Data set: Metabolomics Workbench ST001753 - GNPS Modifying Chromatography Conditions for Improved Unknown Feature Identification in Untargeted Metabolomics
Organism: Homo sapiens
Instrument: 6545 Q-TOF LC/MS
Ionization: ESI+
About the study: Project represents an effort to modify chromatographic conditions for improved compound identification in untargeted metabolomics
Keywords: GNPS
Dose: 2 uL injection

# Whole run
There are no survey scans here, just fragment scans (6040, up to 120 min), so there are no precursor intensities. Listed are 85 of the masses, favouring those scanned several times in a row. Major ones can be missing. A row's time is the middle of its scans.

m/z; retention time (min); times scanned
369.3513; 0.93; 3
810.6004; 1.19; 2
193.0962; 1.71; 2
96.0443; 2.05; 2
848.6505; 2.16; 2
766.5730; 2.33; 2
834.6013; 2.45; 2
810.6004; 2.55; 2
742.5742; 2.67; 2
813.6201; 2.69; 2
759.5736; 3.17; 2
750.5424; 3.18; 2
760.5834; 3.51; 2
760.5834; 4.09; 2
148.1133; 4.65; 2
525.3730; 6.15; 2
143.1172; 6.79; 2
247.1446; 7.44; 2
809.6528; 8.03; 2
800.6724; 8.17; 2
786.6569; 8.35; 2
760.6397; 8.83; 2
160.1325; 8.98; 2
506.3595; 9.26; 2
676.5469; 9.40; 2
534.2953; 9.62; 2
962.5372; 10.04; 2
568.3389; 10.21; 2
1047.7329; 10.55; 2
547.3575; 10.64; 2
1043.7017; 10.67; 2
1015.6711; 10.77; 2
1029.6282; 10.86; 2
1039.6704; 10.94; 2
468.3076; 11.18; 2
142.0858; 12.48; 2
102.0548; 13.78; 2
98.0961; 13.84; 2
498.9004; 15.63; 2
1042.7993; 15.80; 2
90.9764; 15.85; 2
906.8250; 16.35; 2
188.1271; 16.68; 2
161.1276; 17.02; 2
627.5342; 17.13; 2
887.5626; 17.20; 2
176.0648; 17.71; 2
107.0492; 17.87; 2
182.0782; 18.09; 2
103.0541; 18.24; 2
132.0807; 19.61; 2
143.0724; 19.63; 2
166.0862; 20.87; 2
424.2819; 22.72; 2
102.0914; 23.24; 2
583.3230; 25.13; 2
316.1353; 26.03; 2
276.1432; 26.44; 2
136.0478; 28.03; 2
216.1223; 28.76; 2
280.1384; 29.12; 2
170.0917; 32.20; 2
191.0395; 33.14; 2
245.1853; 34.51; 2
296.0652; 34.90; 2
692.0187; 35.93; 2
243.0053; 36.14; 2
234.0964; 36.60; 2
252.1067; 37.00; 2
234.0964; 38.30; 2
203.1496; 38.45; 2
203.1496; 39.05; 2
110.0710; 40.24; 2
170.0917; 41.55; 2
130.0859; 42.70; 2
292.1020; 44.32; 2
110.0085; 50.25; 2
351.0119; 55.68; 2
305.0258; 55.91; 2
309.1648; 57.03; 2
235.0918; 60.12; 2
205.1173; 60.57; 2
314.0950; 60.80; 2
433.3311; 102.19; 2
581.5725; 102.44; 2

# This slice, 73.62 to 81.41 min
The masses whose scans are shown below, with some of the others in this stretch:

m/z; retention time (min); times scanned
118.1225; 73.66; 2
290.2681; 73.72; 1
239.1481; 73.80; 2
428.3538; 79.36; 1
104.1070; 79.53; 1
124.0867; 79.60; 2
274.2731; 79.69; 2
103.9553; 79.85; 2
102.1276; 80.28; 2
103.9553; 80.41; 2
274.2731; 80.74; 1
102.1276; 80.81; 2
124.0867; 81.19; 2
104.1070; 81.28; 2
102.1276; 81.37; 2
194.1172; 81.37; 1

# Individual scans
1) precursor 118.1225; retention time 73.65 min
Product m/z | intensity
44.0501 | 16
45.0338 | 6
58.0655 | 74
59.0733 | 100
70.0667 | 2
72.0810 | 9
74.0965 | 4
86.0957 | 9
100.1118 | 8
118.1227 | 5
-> Likely N,N-Diethylethanolamine, CCN(CC)CCO (C6H15NO, [M+H]+). (p = 0.80). Class: Organonitrogen compounds.
Fragment ions: 44.0501 = C2H6N+; 45.0338 = C2H5O+; 58.0655 = C3H8N+; 72.0810 = C4H10N+; 86.0957 = C5H12N+; 100.1118 = C6H14N+; 118.1227 = precursor
Candidates for C6H15NO [M+H]+, with the chance of each: N,N-Diethylethanolamine, CCN(CC)CCO: 80%; none of these: 20%

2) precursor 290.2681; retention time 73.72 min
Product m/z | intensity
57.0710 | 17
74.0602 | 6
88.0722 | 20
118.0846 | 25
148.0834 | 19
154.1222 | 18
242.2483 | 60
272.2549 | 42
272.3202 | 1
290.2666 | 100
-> Ion formula C16H36NO3+; adduct and structure open. A better scan would help confirm this.

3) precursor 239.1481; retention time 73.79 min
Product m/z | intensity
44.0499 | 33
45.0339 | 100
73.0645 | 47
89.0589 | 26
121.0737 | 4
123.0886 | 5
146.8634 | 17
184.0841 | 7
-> Likely formula C10H22O6 ([M+H]+, ion C10H23O6+). (p = 0.89). Class: Organooxygen compounds.
Fragment ions: 45.0339 = C2H5O+; 73.0645 = C4H9O+; 89.0589 = C4H9O2+

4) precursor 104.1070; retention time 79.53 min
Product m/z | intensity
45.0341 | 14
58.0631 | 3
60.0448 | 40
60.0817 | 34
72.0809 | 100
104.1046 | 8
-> Ion formula C5H14NO+; adduct and structure open. (p = 1.00).
Fragment ions: 45.0341 = C2H5O+; 60.0448 = C2H6NO+; 60.0817 = C3H10N+; 72.0809 = C4H10N+

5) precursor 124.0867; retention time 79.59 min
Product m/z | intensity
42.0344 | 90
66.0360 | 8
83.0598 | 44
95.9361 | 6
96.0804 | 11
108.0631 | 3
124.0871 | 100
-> Ion formula C6H10N3+; adduct and structure open. (p = 0.98).
Fragment ions: 42.0344 = C2H4N+; 83.0598 = C4H7N2+; 124.0871 = precursor

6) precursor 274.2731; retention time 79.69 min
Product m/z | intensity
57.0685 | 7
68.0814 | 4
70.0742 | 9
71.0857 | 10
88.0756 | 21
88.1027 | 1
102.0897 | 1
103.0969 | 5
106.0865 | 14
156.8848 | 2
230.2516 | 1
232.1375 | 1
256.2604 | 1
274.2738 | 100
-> Likely formula C16H35NO2 ([M+H]+, ion C16H36NO2+). (p = 0.95).
Fragment ions: 71.0857 = C5H11+; 88.0756 = C4H10NO+; 106.0865 = C4H12NO2+; 274.2738 = precursor
Candidates, with the chance of each: Lauryldiethanolamine, CCCCCCCCCCCCN(CCO)CCO as [M+H]+: 39%; Palmitic acid, CCCCCCCCCCCCCCCC(=O)O as [M+NH4]+: 33%; none of these: 28%

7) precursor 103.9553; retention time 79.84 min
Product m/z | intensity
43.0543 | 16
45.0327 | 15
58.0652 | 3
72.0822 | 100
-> No confident match or formula.

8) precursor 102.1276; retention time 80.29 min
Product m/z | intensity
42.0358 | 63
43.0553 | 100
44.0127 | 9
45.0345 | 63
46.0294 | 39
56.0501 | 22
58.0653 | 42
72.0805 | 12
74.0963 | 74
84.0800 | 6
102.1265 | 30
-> Ion formula C6H16N+; adduct and structure open. A better scan would help confirm this.

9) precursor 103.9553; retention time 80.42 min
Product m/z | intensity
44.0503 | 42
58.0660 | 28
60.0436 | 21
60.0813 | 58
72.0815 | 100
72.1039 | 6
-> Unassigned.

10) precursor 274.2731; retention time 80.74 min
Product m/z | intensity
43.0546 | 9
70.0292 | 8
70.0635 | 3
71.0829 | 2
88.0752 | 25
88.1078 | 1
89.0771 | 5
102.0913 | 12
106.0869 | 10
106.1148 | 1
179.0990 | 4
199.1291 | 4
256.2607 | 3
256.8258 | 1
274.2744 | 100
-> Tentatively Lauryldiethanolamine, CCCCCCCCCCCCN(CCO)CCO or a related isomer (C16H35NO2, [M+H]+). (p = 0.60).
Fragment ions: 43.0546 = C3H7+; 88.0752 = C4H10NO+; 102.0913 = C5H12NO+; 106.0869 = C4H12NO2+; 274.2744 = precursor
Candidates, with the chance of each: Lauryldiethanolamine, CCCCCCCCCCCCN(CCO)CCO as [M+H]+: 39%; Palmitic acid, CCCCCCCCCCCCCCCC(=O)O as [M+NH4]+: 35%; none of these: 26%

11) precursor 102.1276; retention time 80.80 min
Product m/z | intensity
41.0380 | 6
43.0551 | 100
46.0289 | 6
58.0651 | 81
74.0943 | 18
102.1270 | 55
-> Ion formula C6H16N+; adduct and structure open. (p = 1.00). Class: Organonitrogen compounds.
Fragment ions: 41.0380 = C3H5+; 43.0551 = C3H7+; 58.0651 = C3H8N+; 102.1270 = precursor

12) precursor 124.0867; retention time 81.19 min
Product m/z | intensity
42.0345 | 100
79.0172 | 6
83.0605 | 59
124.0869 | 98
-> Ion formula C6H10N3+; adduct and structure open. (p = 0.99).
Fragment ions: 42.0345 = C2H4N+; 83.0605 = C4H7N2+; 124.0869 = precursor

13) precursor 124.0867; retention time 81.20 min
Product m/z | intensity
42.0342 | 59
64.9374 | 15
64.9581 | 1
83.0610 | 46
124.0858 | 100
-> Ion formula C6H10N3+; adduct and structure open. (p = 1.00).
Fragment ions: 42.0342 = C2H4N+; 83.0610 = C4H7N2+; 124.0858 = precursor

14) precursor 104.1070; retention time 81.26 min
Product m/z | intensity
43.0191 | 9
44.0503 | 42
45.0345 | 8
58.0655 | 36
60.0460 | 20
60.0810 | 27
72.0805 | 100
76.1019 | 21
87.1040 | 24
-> Ion formula C5H14NO+; adduct and structure open. (p = 0.92).
Fragment ions: 44.0503 = C2H6N+; 45.0345 = C2H5O+; 58.0655 = C3H8N+; 60.0810 = C3H10N+; 72.0805 = C4H10N+

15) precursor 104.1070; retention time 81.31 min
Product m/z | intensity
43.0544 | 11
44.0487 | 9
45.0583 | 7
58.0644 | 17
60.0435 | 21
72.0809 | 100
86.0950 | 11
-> Ion formula C5H14NO+; adduct and structure open. (p = 0.92).
Fragment ions: 43.0544 = C3H7+; 44.0487 = C2H6N+; 58.0644 = C3H8N+; 60.0435 = C2H6NO+; 72.0809 = C4H10N+

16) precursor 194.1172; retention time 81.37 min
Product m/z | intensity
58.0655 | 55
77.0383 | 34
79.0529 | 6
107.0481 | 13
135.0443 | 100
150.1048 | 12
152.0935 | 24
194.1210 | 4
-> [M]+ of C11H16NO2; best candidate, uncertain: (4-carboxyphenyl)methyl-trimethylazanium, C[N+](C)(C)Cc1ccc(C(=O)O)cc1. (p = 0.55).
Fragment ions: 58.0655 = C3H8N+; 77.0383 = C6H5+; 107.0481 = C7H7O+; 135.0443 = C8H7O2+
Candidates for C11H16NO2 [M]+, with the chance of each: (4-carboxyphenyl)methyl-trimethylazanium, C[N+](C)(C)Cc1ccc(C(=O)O)cc1: 55%; (3-carboxyphenyl)methyl-trimethylazanium, C[N+](C)(C)Cc1cccc(C(=O)O)c1: 6%; none of these: 39%

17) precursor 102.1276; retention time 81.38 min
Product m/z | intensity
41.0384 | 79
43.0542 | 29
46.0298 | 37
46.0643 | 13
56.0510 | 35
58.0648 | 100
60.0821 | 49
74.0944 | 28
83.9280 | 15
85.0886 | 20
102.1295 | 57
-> Mass differences fit C4H8 to 46.0643, C3H9N to 43.0542. By mass alone: 58.0648 C3H8N+, 46.0643 C2H8N+, 43.0542 C3H7+.

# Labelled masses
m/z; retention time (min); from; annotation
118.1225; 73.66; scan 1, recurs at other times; likely N,N-Diethylethanolamine, C6H15NO [M+H]+, usually a lab contaminant (perhaps background, or a peak's tail)
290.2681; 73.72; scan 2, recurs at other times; probably C16H36NO3+ (perhaps background, or a peak's tail)
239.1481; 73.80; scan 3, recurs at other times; probably C10H22O6 [M+H]+ (perhaps background, or a peak's tail)
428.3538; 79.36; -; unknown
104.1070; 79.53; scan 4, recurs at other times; C5H14NO+ (perhaps background, or a peak's tail)
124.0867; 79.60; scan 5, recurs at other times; C6H10N3+ (perhaps background, or a peak's tail)
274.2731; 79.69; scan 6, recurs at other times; probably C16H35NO2 [M+H]+ (perhaps background, or a peak's tail)
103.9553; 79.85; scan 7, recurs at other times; unknown (perhaps background, or a peak's tail)
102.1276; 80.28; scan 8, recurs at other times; probably C6H16N+ (perhaps background, or a peak's tail)
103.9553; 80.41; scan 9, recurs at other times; unknown (perhaps background, or a peak's tail)
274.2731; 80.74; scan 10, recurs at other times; tentatively Lauryldiethanolamine or an isomer, C16H35NO2 [M+H]+, usually a lab contaminant (perhaps background, or a peak's tail)
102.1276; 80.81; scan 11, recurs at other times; C6H16N+ (perhaps background, or a peak's tail)
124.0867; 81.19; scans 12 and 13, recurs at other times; C6H10N3+ (perhaps background, or a peak's tail)
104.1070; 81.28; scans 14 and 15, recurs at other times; C5H14NO+ (perhaps background, or a peak's tail)
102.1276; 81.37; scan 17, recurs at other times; unknown (perhaps background, or a peak's tail)
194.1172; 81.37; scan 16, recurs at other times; tentatively (4-carboxyphenyl)methyl-trimethylazanium, C11H16NO2 [M]+, usually a lab contaminant (perhaps background, or a peak's tail)